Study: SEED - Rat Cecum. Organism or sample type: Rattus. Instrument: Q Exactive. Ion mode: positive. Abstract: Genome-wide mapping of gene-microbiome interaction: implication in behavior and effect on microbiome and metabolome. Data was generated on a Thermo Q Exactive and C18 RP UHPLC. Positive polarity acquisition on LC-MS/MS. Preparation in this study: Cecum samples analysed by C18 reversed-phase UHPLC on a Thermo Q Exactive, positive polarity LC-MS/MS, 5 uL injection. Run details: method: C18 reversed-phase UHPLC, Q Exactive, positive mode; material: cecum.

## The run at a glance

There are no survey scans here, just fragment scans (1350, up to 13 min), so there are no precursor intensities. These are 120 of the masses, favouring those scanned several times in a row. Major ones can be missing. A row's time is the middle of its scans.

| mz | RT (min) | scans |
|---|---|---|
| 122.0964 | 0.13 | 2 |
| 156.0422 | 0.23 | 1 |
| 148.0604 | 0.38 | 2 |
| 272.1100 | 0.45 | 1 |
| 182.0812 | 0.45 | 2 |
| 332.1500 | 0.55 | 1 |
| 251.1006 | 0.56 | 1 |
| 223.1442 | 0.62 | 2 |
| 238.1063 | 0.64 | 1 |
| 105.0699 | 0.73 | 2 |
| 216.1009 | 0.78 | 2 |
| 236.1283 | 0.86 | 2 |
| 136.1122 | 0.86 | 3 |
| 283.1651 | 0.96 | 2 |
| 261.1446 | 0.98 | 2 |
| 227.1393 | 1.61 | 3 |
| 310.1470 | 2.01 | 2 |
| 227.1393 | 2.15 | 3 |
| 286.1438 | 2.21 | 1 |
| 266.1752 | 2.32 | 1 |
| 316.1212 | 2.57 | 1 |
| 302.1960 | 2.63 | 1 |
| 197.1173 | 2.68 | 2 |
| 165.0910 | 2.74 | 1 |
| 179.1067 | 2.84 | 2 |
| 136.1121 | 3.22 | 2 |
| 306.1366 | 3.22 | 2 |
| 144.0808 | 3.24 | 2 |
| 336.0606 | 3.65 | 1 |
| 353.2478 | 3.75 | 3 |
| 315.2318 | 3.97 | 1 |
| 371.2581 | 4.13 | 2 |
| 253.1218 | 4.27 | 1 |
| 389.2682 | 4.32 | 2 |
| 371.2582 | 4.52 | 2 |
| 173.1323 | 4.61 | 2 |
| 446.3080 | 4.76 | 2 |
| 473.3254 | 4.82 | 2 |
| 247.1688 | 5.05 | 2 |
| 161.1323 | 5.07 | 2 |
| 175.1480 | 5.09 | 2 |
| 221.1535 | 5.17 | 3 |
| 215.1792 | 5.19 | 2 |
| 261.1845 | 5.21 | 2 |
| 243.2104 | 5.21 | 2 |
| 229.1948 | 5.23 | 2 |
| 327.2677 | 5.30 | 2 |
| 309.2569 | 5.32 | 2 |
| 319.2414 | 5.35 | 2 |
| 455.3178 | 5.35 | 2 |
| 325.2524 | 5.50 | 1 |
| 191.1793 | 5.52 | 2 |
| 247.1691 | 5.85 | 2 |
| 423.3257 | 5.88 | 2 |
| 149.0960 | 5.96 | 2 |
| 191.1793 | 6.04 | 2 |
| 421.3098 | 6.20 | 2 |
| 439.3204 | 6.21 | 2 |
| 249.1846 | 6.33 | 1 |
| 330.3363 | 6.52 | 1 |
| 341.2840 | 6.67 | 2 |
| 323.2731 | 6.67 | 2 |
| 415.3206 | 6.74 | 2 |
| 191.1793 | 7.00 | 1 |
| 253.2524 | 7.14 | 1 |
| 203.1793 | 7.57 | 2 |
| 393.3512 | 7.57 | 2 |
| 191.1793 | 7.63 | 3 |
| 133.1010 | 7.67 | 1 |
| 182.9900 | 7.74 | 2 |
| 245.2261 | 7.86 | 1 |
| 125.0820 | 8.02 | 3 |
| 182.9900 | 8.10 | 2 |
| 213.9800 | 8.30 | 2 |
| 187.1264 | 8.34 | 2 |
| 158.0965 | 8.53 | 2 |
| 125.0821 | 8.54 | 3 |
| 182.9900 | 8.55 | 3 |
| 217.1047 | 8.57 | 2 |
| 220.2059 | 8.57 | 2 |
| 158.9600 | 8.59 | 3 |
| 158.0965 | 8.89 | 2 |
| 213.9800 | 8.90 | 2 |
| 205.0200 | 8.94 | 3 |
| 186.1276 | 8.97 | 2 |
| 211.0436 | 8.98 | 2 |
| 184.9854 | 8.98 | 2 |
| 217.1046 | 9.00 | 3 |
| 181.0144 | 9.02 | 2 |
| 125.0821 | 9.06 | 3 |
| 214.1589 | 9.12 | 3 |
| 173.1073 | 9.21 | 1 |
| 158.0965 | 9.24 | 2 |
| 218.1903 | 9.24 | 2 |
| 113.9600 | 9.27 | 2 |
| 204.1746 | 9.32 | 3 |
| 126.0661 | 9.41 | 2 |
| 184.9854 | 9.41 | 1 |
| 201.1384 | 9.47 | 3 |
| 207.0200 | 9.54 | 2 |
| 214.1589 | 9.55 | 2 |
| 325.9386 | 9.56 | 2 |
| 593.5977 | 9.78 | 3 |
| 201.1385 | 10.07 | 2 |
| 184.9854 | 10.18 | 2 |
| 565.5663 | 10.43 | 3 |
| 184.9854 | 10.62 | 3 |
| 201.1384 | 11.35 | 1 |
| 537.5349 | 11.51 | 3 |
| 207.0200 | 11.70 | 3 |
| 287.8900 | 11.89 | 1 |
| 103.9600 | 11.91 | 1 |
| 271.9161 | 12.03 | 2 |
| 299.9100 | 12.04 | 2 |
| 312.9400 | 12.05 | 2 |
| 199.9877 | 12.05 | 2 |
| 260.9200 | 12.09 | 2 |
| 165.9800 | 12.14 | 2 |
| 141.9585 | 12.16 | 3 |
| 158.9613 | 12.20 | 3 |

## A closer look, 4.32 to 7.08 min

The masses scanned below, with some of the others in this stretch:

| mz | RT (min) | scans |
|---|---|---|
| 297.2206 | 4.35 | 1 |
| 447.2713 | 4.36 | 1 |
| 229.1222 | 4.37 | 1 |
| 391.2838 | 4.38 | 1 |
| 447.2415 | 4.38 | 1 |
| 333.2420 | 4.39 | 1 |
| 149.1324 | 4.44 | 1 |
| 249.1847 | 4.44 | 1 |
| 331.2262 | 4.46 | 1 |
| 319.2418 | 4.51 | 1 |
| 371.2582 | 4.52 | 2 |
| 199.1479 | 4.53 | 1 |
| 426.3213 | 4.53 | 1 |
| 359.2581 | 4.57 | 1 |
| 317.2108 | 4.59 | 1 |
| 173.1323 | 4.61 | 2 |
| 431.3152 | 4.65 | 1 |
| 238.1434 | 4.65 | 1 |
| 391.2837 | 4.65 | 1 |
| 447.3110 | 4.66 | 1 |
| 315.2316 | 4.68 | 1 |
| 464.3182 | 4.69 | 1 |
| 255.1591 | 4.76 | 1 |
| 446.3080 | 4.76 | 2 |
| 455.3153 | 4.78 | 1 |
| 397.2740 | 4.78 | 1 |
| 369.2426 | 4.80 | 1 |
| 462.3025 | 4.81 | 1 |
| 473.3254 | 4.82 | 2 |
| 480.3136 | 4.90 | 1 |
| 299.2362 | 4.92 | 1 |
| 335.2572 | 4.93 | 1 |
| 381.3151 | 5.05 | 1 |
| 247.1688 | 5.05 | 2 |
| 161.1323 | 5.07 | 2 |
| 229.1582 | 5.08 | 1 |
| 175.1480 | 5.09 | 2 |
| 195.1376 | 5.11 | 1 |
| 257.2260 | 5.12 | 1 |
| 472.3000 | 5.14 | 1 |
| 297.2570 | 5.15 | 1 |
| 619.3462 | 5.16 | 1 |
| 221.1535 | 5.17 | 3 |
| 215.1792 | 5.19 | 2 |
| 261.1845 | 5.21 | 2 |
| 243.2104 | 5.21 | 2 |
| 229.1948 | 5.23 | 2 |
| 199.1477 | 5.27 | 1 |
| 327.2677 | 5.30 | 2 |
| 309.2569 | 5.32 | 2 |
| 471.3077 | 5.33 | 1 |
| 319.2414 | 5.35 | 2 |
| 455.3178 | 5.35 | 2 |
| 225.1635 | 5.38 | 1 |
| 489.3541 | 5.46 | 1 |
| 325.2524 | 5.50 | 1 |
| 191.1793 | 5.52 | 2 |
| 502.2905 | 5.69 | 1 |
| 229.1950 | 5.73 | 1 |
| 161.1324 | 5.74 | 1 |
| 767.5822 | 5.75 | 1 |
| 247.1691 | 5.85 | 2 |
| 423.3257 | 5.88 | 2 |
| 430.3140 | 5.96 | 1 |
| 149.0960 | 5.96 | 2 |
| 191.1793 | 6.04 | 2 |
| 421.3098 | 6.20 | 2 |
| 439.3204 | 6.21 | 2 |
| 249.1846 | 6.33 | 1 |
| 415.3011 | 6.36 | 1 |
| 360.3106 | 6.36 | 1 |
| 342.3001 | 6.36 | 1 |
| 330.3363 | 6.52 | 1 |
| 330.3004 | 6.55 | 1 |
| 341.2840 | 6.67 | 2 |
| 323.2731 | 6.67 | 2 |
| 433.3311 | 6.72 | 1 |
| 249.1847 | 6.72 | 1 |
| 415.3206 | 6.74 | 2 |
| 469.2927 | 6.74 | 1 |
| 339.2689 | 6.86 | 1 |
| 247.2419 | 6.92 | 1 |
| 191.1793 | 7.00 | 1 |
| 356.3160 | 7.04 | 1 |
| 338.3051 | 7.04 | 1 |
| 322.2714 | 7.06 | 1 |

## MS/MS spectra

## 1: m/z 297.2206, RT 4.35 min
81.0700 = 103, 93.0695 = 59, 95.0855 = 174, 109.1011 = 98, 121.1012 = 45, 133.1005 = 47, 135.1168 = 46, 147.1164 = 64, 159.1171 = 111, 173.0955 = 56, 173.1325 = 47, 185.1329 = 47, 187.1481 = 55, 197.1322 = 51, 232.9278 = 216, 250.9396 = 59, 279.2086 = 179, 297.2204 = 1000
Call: The ion is C21H29O+. Confidence 0.92.
Structure candidates, most likely first: CC(=O)C1CCC2C3C=C=C4CC(O)CCC4(C)C3CCC12C as [M+H-H2O]+: 0.08; CC(=O)C1CCC2C3C=CC4=CC=CCC4(C)C3CCC12C as [M+H]+: 0.04; none of these: 0.88
Peaks: 297.2204 C21H29O+ (precursor); 197.1322 C15H17+; 187.1481 C14H19+; 185.1329 C14H17+; 173.1325 C13H17+; 173.0955 C12H13O+; 159.1171 C12H15+; 147.1164 C11H15+; 135.1168 C10H15+; 133.1005 C10H13+; 121.1012 C9H13+; 109.1011 C8H13+; 95.0855 C7H11+; 93.0695 C7H9+; 81.0700 C6H9+

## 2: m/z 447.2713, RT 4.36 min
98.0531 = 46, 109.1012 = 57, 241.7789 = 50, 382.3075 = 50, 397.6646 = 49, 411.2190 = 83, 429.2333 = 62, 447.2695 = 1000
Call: Ion formula probably C24H40NaO6+. A better scan would help confirm this.

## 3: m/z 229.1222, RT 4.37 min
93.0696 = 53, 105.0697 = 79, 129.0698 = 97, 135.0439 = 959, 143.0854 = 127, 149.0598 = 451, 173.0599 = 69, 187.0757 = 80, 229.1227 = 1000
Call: The ion is C15H17O2+. Confidence 0.99.
Peaks: 229.1227 C15H17O2+ (precursor); 187.0757 C12H11O2+; 173.0599 C11H9O2+; 149.0598 C9H9O2+; 143.0854 C11H11+; 135.0439 C8H7O2+; 129.0698 C10H9+; 105.0697 C8H9+; 93.0696 C7H9+

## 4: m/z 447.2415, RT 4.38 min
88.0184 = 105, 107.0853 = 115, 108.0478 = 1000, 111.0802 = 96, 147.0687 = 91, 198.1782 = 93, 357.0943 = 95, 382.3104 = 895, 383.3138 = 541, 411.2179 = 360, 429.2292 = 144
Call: Low-mass fragments fit 111.0802 C7H11O+, 107.0853 C8H11+.

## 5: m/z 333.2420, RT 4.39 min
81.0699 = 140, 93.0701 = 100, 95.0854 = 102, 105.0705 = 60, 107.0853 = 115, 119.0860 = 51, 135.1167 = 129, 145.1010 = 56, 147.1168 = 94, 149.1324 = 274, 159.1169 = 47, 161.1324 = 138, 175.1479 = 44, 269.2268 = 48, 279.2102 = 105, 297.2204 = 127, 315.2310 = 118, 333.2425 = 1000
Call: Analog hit: Deoxycholic acid | CC(CCC(=O)O)C1CCC2C3CCC4CC(O)CCC4(C)C3CC(O)C12C | [M+H-H2O]+ | delta -42.0470 | -C3H6. Ion formula C21H33O3+. Treat the relationship as a lead only.
Peaks: 333.2425 C21H33O3+ (precursor); 315.2310 C21H31O2+; 297.2204 C21H29O+; 279.2102 C21H27+; 269.2268 C20H29+; 175.1479 C13H19+; 161.1324 C12H17+; 159.1169 C12H15+; 149.1324 C11H17+; 147.1168 C11H15+; 145.1010 C11H13+; 135.1167 C10H15+; 119.0860 C9H11+; 107.0853 C8H11+; 105.0705 C8H9+; 95.0854 C7H11+; 93.0701 C7H9+; 81.0699 C6H9+

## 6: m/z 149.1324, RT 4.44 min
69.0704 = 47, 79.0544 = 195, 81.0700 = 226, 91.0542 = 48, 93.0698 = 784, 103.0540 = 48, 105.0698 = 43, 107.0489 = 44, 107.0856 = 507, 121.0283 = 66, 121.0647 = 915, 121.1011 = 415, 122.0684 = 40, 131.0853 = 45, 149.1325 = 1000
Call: The ion is C11H17+. Confidence 1.00.
Peaks: 149.1325 C11H17+ (precursor); 121.1011 C9H13+; 107.0856 C8H11+; 105.0698 C8H9+; 93.0698 C7H9+; 91.0542 C7H7+; 81.0700 C6H9+; 79.0544 C6H7+; 69.0704 C5H9+

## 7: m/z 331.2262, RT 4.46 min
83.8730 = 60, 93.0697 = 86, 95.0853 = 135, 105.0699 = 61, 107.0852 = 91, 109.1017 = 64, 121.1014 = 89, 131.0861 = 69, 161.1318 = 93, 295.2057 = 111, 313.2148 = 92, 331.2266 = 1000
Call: The ion is C21H31O3+. Confidence 1.00. Class: Steroids and steroid derivatives.
Peaks: 331.2266 C21H31O3+ (precursor); 295.2057 C21H27O+; 161.1318 C12H17+; 131.0861 C10H11+; 121.1014 C9H13+; 109.1017 C8H13+; 107.0852 C8H11+; 105.0699 C8H9+; 95.0853 C7H11+; 93.0697 C7H9+

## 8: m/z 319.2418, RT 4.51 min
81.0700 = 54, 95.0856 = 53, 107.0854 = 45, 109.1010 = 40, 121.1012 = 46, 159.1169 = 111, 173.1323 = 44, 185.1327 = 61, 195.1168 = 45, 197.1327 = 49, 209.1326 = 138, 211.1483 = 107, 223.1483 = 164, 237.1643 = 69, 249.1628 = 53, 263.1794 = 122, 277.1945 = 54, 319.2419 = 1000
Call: Ion formula probably C24H31+. Confidence 0.77.
Peaks: 319.2419 C24H31+ (precursor); 277.1945 C21H25+; 263.1794 C20H23+; 249.1628 C19H21+; 237.1643 C18H21+; 223.1483 C17H19+; 211.1483 C16H19+; 209.1326 C16H17+; 197.1327 C15H17+; 195.1168 C15H15+; 185.1327 C14H17+; 173.1323 C13H17+; 159.1169 C12H15+; 121.1012 C9H13+; 109.1010 C8H13+; 107.0854 C8H11+; 95.0856 C7H11+; 81.0700 C6H9+

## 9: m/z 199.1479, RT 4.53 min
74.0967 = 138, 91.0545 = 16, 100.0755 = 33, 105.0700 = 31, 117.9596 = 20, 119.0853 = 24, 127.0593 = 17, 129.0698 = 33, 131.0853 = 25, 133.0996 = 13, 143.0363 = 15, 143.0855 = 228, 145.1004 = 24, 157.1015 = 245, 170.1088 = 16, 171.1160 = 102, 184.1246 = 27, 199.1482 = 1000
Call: Ion formula probably C15H19+. Confidence 0.64.
Peaks: 199.1482 C15H19+ (precursor); 184.1246 C14H16+•; 171.1160 C13H15+; 157.1015 C12H13+; 145.1004 C11H13+; 143.0855 C11H11+; 131.0853 C10H11+; 129.0698 C10H9+; 119.0853 C9H11+; 105.0700 C8H9+; 91.0545 C7H7+

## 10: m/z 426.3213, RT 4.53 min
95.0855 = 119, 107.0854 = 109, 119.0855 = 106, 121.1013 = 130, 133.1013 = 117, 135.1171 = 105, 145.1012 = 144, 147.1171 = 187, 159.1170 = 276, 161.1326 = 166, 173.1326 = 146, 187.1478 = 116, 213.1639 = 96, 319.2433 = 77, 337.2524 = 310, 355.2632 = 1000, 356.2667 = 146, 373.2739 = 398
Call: Likely Muricholic acid, CC(CCC(=O)O)C1CCC2C3C(O)C(O)C4CC(O)CCC4(C)C3CCC12C (C24H40O5, [M+NH4]+). Confidence 0.73. Class: Steroids and steroid derivatives.
Structure candidates for C24H40O5 [M+NH4]+, most likely first: Muricholic acid, CC(CCC(=O)O)C1CCC2C3C(O)C(O)C4CC(O)CCC4(C)C3CCC12C: 0.73; CC(CCC(=O)O)C1CCC2C3C(O)CC4CC(O)CCC4(C)C3C(O)CC12C: 0.05; none of these: 0.22
Peaks: 373.2739 C24H37O3+; 355.2632 C24H35O2+; 337.2524 C24H33O+; 213.1639 C16H21+; 187.1478 C14H19+; 173.1326 C13H17+; 161.1326 C12H17+; 159.1170 C12H15+; 147.1171 C11H15+; 145.1012 C11H13+; 135.1171 C10H15+; 133.1013 C10H13+; 121.1013 C9H13+; 119.0855 C9H11+; 107.0854 C8H11+; 95.0855 C7H11+

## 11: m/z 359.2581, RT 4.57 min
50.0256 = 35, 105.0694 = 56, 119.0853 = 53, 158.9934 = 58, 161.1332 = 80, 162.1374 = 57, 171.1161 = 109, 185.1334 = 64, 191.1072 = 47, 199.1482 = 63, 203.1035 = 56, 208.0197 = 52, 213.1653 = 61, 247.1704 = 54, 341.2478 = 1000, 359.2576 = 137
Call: The ion is C23H35O3+. Confidence 0.98.
Peaks: 359.2576 C23H35O3+ (precursor); 341.2478 C23H33O2+; 199.1482 C15H19+; 191.1072 C12H15O2+; 185.1334 C14H17+; 171.1161 C13H15+; 161.1332 C12H17+; 119.0853 C9H11+; 105.0694 C8H9+

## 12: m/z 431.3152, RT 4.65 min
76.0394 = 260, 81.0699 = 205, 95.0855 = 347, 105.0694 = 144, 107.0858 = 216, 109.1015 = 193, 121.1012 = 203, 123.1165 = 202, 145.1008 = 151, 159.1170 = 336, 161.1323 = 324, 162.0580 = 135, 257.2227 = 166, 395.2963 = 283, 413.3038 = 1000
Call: The ion is C27H43O4+. Confidence 1.00. Class: Steroids and steroid derivatives.
Peaks: 413.3038 C27H41O3+; 161.1323 C12H17+; 159.1170 C12H15+; 145.1008 C11H13+; 123.1165 C9H15+; 121.1012 C9H13+; 109.1015 C8H13+; 107.0858 C8H11+; 105.0694 C8H9+; 95.0855 C7H11+; 81.0699 C6H9+

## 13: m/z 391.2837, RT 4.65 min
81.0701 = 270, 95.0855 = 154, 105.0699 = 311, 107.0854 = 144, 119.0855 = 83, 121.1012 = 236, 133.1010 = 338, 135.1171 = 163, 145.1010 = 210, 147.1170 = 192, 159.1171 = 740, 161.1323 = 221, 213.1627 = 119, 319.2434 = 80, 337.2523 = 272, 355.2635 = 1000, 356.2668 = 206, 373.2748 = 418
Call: The ion is C24H39O4+. Confidence 1.00.
Peaks: 373.2748 C24H37O3+; 355.2635 C24H35O2+; 337.2523 C24H33O+; 161.1323 C12H17+; 159.1171 C12H15+; 147.1170 C11H15+; 145.1010 C11H13+; 135.1171 C10H15+; 133.1010 C10H13+; 121.1012 C9H13+; 119.0855 C9H11+; 107.0854 C8H11+; 105.0699 C8H9+; 95.0855 C7H11+; 81.0701 C6H9+

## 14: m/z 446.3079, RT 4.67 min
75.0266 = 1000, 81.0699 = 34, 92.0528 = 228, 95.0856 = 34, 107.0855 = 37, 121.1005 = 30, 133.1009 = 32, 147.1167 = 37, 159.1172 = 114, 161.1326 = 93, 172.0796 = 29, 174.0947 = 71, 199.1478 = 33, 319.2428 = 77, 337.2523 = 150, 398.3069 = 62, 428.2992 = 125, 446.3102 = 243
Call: Ion formula probably C27H44NO2S+. Confidence 0.72.
Structure candidates, most likely first: CSCCNC(=O)CCC(C)C1CCC2C3C(O)C(O)C4CC(O)CCC4(C)C3CCC12C as [M+H-2H2O]+: 0.17; CSCCNC(=O)CCC(C)C1CCC2C3C(O)CC4CC(=O)CCC4(C)C3CCC12C as [M+H-H2O]+ (in silico): 0.06; none of these: 0.77
Peaks: 446.3102 C27H44NO2S+ (precursor); 428.2992 C27H42NOS+; 337.2523 C24H33O+; 319.2428 C24H31+; 174.0947 C8H16NOS+; 161.1326 C12H17+; 159.1172 C12H15+; 92.0528 C3H10NS+; 75.0266 C3H7S+

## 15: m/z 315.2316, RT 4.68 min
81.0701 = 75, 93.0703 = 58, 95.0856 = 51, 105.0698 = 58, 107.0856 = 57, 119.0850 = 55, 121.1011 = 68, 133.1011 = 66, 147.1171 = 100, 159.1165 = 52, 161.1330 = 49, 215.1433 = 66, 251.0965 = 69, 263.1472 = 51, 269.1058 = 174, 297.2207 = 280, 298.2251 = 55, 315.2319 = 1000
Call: The ion is C21H31O2+. Confidence 1.00.
Peaks: 315.2319 C21H31O2+ (precursor); 297.2207 C21H29O+; 215.1433 C15H19O+; 161.1330 C12H17+; 159.1165 C12H15+; 147.1171 C11H15+; 133.1011 C10H13+; 121.1011 C9H13+; 119.0850 C9H11+; 107.0856 C8H11+; 105.0698 C8H9+; 95.0856 C7H11+; 93.0703 C7H9+; 81.0701 C6H9+

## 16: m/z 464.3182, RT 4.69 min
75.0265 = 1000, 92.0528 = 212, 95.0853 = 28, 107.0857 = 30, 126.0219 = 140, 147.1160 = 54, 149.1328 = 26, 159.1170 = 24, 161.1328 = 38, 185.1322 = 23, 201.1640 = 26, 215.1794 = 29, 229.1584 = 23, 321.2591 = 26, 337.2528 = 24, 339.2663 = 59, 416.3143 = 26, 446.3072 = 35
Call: Ion formula probably C27H46NO3S+. Confidence 0.69.
Peaks: 147.1160 C11H15+; 126.0219 C2H8NO3S+; 92.0528 C3H10NS+; 75.0265 C3H7S+

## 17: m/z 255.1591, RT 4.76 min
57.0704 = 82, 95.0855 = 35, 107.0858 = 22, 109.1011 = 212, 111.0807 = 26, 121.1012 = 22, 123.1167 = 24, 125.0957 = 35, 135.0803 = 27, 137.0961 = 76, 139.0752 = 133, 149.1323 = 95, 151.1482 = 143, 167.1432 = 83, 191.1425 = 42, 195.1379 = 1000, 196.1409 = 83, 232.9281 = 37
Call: Likely formula C14H22O4 ([M+H]+, ion C14H23O4+). Confidence 0.90.
Peaks: 195.1379 C12H19O2+; 191.1425 C13H19O+; 167.1432 C11H19O+; 151.1482 C11H19+; 149.1323 C11H17+; 139.0752 C8H11O2+; 137.0961 C9H13O+; 109.1011 C8H13+; 57.0704 C4H9+

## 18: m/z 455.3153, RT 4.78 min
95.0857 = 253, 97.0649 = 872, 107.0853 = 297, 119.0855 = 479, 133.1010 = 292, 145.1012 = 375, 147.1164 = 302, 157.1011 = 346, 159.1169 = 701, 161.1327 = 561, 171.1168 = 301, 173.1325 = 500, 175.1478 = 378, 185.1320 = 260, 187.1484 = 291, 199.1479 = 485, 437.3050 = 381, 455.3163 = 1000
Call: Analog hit: enoxolone | CC1(C(=O)O)CCC2(C)CCC3(C)C(=CC(=O)C4C5(C)CCC(O)C(C)(C)C5CCC43C)C2C1 | [M+H-H2O]+ | delta +1.9793 | +O -CH2. Ion formula C29H43O4+. The link is tentative.
Peaks: 455.3163 C29H43O4+ (precursor); 437.3050 C29H41O3+; 199.1479 C15H19+; 187.1484 C14H19+; 185.1320 C14H17+; 175.1478 C13H19+; 173.1325 C13H17+; 171.1168 C13H15+; 161.1327 C12H17+; 159.1169 C12H15+; 157.1011 C12H13+; 147.1164 C11H15+; 145.1012 C11H13+; 133.1010 C10H13+; 119.0855 C9H11+; 107.0853 C8H11+; 97.0649 C6H9O+; 95.0857 C7H11+

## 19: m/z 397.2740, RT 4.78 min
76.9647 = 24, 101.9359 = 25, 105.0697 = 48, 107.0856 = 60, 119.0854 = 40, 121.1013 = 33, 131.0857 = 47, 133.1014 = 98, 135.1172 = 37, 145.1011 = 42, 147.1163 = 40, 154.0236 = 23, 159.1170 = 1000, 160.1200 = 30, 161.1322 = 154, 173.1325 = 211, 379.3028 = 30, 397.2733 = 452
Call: Ion formula probably C26H37O3+. Confidence 0.58.
Peaks: 397.2733 C26H37O3+ (precursor); 173.1325 C13H17+; 161.1322 C12H17+; 159.1170 C12H15+; 145.1011 C11H13+; 133.1014 C10H13+; 131.0857 C10H11+; 107.0856 C8H11+; 105.0697 C8H9+

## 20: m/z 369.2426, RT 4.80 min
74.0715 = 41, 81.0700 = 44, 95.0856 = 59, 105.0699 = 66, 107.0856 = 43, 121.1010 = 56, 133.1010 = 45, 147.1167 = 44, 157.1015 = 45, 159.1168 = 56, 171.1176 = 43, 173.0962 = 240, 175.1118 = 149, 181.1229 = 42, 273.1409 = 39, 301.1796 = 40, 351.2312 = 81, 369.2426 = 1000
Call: The ion is C24H33O3+. Confidence 0.99. Class: Steroids and steroid derivatives.
Peaks: 369.2426 C24H33O3+ (precursor); 351.2312 C24H31O2+; 301.1796 C19H25O3+; 181.1229 C11H17O2+; 175.1118 C12H15O+; 173.0962 C12H13O+; 171.1176 C13H15+; 159.1168 C12H15+; 157.1015 C12H13+; 147.1167 C11H15+; 133.1010 C10H13+; 121.1010 C9H13+; 107.0856 C8H11+; 105.0699 C8H9+; 95.0856 C7H11+; 81.0700 C6H9+

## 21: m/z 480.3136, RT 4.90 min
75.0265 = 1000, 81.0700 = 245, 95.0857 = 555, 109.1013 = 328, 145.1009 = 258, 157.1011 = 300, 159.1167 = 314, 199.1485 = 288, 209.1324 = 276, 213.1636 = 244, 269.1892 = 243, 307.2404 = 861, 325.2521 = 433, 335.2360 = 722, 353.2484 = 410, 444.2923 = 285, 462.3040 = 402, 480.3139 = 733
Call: Likely formula C27H45NO4S ([M+H]+, ion C27H46NO4S+). Confidence 0.95.
Structure candidates for C27H45NO4S [M+H]+, most likely first: CSCCNC(=O)C=CC(C)C1CCC2C3C(O)C(O)C4CC(O)CCC4(C)C3CCC12C (in silico): 0.11; CSCCNC(=O)CC=C(C)C1CCC2C3C(O)CC4CC(O)CCC4(C)C3CC(O)C12C (in silico): 0.04; none of these: 0.85
Peaks: 480.3139 C27H46NO4S+ (precursor); 462.3040 C27H44NO3S+; 444.2923 C27H42NO2S+; 353.2484 C24H33O2+; 335.2360 C24H31O+; 325.2521 C23H33O+; 269.1892 C19H25O+; 213.1636 C16H21+; 209.1324 C16H17+; 199.1485 C15H19+; 159.1167 C12H15+; 157.1011 C12H13+; 145.1009 C11H13+; 109.1013 C8H13+; 95.0857 C7H11+; 81.0700 C6H9+; 75.0265 C3H7S+

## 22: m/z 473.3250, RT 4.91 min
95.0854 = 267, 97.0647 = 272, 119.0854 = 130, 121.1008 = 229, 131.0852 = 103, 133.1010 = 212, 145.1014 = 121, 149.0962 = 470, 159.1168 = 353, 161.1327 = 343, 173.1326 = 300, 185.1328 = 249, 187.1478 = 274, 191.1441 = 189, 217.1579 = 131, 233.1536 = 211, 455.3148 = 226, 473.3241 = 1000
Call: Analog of Platanic acid (CC(=O)C1CCC2(C(=O)O)CCC3(C)C(CCC4C5(C)CCC(O)C(C)(C)C5CCC43C)C12); mass difference +13.9793, +O -H2. Ion C29H45O5+, neutral C29H44O5. The formula is firmer than the structure.
Peaks: 473.3241 C29H45O5+ (precursor); 455.3148 C29H43O4+; 233.1536 C15H21O2+; 217.1579 C15H21O+; 187.1478 C14H19+; 185.1328 C14H17+; 173.1326 C13H17+; 161.1327 C12H17+; 159.1168 C12H15+; 149.0962 C10H13O+; 145.1014 C11H13+; 133.1010 C10H13+; 131.0852 C10H11+; 121.1008 C9H13+; 119.0854 C9H11+; 95.0854 C7H11+

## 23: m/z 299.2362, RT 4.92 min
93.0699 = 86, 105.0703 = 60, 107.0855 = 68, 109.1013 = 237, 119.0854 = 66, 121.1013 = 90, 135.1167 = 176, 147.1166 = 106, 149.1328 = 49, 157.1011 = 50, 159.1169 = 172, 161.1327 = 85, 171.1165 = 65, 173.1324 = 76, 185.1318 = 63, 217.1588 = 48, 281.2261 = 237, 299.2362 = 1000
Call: The ion is C21H31O+. Confidence 1.00.
Peaks: 299.2362 C21H31O+ (precursor); 281.2261 C21H29+; 217.1588 C15H21O+; 185.1318 C14H17+; 173.1324 C13H17+; 171.1165 C13H15+; 161.1327 C12H17+; 159.1169 C12H15+; 157.1011 C12H13+; 149.1328 C11H17+; 147.1166 C11H15+; 135.1167 C10H15+; 121.1013 C9H13+; 119.0854 C9H11+; 109.1013 C8H13+; 107.0855 C8H11+; 105.0703 C8H9+; 93.0699 C7H9+

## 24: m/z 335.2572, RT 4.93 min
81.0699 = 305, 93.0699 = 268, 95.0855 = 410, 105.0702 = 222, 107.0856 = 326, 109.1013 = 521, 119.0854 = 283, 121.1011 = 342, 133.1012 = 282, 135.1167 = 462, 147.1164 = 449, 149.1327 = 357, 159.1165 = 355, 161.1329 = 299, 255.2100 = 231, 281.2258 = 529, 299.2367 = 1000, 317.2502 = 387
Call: [M+H]+ of C21H34O3. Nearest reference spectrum 11-Keto-pregnanediol, CC(O)C1CCC2C3CCC4CC(O)CCC4(C)C3C(=O)CC12C; the fit is partial, so an isomer is as likely.
Peaks: 299.2367 C21H31O+; 281.2258 C21H29+; 255.2100 C19H27+; 161.1329 C12H17+; 159.1165 C12H15+; 149.1327 C11H17+; 147.1164 C11H15+; 135.1167 C10H15+; 133.1012 C10H13+; 121.1011 C9H13+; 119.0854 C9H11+; 109.1013 C8H13+; 107.0856 C8H11+; 105.0702 C8H9+; 95.0855 C7H11+

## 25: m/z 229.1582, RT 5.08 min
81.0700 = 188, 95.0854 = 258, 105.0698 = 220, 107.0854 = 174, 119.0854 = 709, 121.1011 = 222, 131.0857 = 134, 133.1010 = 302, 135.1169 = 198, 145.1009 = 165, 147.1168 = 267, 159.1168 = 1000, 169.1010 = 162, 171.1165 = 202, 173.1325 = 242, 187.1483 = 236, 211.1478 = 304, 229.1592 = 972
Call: The ion is C16H21O+. Confidence 0.99.
Peaks: 229.1592 C16H21O+ (precursor); 211.1478 C16H19+; 187.1483 C14H19+; 173.1325 C13H17+; 171.1165 C13H15+; 169.1010 C13H13+; 159.1168 C12H15+; 147.1168 C11H15+; 145.1009 C11H13+; 135.1169 C10H15+; 133.1010 C10H13+; 131.0857 C10H11+; 121.1011 C9H13+; 119.0854 C9H11+; 107.0854 C8H11+; 105.0698 C8H9+; 95.0854 C7H11+; 81.0700 C6H9+

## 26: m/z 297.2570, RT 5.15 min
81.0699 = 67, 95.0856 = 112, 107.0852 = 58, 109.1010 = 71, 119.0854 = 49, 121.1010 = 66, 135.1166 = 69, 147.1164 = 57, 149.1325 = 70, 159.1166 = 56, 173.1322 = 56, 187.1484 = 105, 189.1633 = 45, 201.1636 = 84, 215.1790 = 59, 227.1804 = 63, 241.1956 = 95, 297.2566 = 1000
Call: The ion is C22H33+. Confidence 0.94.
Peaks: 297.2566 C22H33+ (precursor); 241.1956 C18H25+; 227.1804 C17H23+; 215.1790 C16H23+; 201.1636 C15H21+; 189.1633 C14H21+; 187.1484 C14H19+; 173.1322 C13H17+; 159.1166 C12H15+; 149.1325 C11H17+; 147.1164 C11H15+; 135.1166 C10H15+; 121.1010 C9H13+; 119.0854 C9H11+; 109.1010 C8H13+; 107.0852 C8H11+; 95.0856 C7H11+; 81.0699 C6H9+

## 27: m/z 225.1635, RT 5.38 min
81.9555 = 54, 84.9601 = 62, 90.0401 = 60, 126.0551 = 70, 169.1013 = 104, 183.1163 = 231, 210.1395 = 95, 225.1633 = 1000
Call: The ion is C17H21+. Confidence 1.00.
Peaks: 225.1633 C17H21+ (precursor); 210.1395 C16H18+•; 183.1163 C14H15+; 169.1013 C13H13+

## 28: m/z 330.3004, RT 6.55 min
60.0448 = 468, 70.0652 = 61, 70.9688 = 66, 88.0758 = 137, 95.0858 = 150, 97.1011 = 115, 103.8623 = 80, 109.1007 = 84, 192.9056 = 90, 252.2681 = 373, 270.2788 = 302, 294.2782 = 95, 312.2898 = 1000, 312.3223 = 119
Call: Likely formula C19H39NO3 ([M+H]+, ion C19H40NO3+). Confidence 0.96.
Peaks: 312.2898 C19H38NO2+; 294.2782 C19H36NO+; 270.2788 C17H36NO+; 252.2681 C17H34N+; 109.1007 C8H13+; 97.1011 C7H13+; 95.0858 C7H11+; 88.0758 C4H10NO+; 70.0652 C4H8N+; 60.0448 C2H6NO+

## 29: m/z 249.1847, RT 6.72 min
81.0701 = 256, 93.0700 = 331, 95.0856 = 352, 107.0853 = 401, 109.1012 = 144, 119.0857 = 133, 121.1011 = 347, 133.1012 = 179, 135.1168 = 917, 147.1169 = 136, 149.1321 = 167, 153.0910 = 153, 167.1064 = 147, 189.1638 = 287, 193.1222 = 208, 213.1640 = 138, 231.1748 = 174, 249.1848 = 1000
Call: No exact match. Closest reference: FA 18:3;O ([M+H-H2O]+ 277.2162), shifted by -28.0313 (-C2H4). Ion formula C16H25O2+. Treat the relationship as a lead only.
Peaks: 249.1848 C16H25O2+ (precursor); 231.1748 C16H23O+; 213.1640 C16H21+; 193.1222 C12H17O2+; 189.1638 C14H21+; 167.1064 C10H15O2+; 153.0910 C9H13O2+; 149.1321 C11H17+; 147.1169 C11H15+; 135.1168 C10H15+; 133.1012 C10H13+; 121.1011 C9H13+; 119.0857 C9H11+; 109.1012 C8H13+; 107.0853 C8H11+; 95.0856 C7H11+; 93.0700 C7H9+; 81.0701 C6H9+

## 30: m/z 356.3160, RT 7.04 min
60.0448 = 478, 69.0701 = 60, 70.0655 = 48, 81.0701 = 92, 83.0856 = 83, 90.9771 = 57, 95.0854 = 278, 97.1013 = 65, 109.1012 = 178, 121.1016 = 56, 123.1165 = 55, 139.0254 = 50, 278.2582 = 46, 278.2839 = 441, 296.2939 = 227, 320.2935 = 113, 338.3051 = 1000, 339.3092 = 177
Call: Probably Cer 21:1;O2, C21H41NO3, as [M+H]+. Confidence 0.88.
Peaks: 338.3051 C21H40NO2+; 320.2935 C21H38NO+; 296.2939 C19H38NO+; 278.2839 C19H36N+; 123.1165 C9H15+; 121.1016 C9H13+; 109.1012 C8H13+; 97.1013 C7H13+; 95.0854 C7H11+; 83.0856 C6H11+; 81.0701 C6H9+; 70.0655 C4H8N+; 69.0701 C5H9+; 60.0448 C2H6NO+

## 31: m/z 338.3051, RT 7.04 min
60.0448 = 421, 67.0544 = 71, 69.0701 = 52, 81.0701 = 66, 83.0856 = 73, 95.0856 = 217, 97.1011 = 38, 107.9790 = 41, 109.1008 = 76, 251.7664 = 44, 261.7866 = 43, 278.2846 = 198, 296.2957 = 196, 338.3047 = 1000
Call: Comes out with scan 30, and together they fit one molecule, C21H41NO3, as [M+H]+ there and [M+H-H2O]+ here. The ion is then C21H40NO2+.
Peaks: 338.3047 C21H40NO2+ (precursor); 296.2957 C19H38NO+; 278.2846 C19H36N+; 109.1008 C8H13+; 97.1011 C7H13+; 95.0856 C7H11+; 83.0856 C6H11+; 81.0701 C6H9+; 69.0701 C5H9+; 67.0544 C5H7+; 60.0448 C2H6NO+

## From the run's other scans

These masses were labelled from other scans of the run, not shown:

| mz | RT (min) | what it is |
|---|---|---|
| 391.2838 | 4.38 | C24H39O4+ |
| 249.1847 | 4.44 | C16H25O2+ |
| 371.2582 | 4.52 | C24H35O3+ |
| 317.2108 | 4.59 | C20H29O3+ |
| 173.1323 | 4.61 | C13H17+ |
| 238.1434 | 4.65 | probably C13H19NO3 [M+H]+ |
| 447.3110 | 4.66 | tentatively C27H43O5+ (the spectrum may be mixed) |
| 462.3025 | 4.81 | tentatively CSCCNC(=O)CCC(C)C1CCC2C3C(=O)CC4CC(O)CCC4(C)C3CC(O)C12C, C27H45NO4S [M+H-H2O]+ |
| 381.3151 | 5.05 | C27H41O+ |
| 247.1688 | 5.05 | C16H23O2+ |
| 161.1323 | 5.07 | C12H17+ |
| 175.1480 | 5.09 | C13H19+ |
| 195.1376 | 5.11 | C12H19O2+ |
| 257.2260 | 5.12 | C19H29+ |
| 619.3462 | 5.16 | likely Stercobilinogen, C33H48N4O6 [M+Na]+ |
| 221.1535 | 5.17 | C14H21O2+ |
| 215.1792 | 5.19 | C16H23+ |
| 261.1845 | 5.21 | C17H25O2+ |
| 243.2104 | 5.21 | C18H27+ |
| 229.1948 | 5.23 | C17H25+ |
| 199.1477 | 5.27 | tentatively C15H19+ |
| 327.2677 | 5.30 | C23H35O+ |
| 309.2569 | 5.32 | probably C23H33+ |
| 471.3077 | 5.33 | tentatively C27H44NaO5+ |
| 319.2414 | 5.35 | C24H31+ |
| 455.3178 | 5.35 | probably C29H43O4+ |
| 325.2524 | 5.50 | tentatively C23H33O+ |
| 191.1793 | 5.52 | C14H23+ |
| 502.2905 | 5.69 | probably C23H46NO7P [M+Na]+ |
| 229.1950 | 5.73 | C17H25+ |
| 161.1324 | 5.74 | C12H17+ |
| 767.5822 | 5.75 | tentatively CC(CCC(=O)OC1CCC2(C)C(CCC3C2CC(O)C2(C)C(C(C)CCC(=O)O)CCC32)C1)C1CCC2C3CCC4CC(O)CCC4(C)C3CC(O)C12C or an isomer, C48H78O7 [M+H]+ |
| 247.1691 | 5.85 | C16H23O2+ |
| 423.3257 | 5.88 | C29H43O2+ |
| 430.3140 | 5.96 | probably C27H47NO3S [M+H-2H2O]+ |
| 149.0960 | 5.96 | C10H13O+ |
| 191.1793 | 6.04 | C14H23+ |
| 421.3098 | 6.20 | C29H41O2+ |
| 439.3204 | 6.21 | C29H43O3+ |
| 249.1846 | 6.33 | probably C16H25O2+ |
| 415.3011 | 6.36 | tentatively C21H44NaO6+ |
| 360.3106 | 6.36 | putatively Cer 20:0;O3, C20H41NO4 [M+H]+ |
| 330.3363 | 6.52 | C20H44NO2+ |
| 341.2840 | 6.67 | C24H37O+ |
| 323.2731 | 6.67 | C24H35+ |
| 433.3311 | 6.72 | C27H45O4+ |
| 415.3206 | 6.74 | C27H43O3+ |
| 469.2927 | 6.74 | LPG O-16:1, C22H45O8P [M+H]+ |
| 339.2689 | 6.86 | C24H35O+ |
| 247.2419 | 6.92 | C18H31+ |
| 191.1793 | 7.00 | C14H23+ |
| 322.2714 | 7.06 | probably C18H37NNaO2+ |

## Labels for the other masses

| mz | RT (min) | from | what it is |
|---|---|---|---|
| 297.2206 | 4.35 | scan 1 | C21H29O+ |
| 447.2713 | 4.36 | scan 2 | tentatively C24H40NaO6+ |
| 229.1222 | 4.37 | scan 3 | C15H17O2+ |
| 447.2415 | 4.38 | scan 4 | unknown |
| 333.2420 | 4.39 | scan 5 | C21H33O3+ |
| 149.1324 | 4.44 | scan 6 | C11H17+ |
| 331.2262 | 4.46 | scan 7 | C21H31O3+ |
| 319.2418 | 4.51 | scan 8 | tentatively C24H31+ |
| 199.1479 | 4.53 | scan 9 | tentatively C15H19+ |
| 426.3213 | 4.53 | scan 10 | likely Muricholic acid, C24H40O5 [M+NH4]+ |
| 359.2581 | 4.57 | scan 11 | C23H35O3+ |
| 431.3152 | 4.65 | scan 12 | C27H43O4+ |
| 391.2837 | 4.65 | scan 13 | C24H39O4+ |
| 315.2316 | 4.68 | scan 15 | C21H31O2+ |
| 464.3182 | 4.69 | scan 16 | tentatively C27H46NO3S+ |
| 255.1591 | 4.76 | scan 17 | probably C14H22O4 [M+H]+ |
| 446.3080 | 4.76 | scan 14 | tentatively C27H44NO2S+ |
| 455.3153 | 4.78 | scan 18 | C29H43O4+ |
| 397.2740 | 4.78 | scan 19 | tentatively C26H37O3+ |
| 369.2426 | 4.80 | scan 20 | C24H33O3+ |
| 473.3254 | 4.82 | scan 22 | C29H45O5+ |
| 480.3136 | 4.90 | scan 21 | probably C27H45NO4S [M+H]+ |
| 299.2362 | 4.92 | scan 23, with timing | probably [M+H-2H2O]+ of the molecule that gives 335.2572 (tentatively 11-Keto-pregnanediol or an isomer) |
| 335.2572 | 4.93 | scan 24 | tentatively 11-Keto-pregnanediol or an isomer, C21H34O3 [M+H]+ |
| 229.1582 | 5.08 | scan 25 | C16H21O+ |
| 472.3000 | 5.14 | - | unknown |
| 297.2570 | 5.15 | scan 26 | C22H33+ |
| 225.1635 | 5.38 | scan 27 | C17H21+ |
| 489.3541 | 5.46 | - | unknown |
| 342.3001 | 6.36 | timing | probably [M+H-H2O]+ of the molecule that gives 360.3106 (putatively Cer 20:0;O3) |
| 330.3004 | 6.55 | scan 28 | probably C19H39NO3 [M+H]+ |
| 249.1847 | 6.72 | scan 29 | C16H25O2+ |
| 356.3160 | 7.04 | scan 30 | likely Cer 21:1;O2, C21H41NO3 [M+H]+ |
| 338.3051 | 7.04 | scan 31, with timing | probably [M+H-H2O]+ of the molecule that gives 356.3160 (likely Cer 21:1;O2) |

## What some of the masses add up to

- At 4.93 min, 2 masses probably come from one molecule, tentatively 11-Keto-pregnanediol or an isomer (C21H34O3): 335.2572 [M+H]+ and 299.2362 [M+H-2H2O]+.
- At 6.36 min, 2 masses probably come from one molecule, putatively Cer 20:0;O3 (C20H41NO4): 360.3106 [M+H]+ and 342.3001 [M+H-H2O]+.
- At 7.04 min, 2 masses probably come from one molecule, likely Cer 21:1;O2 (C21H41NO3): 356.3160 [M+H]+ and 338.3051 [M+H-H2O]+.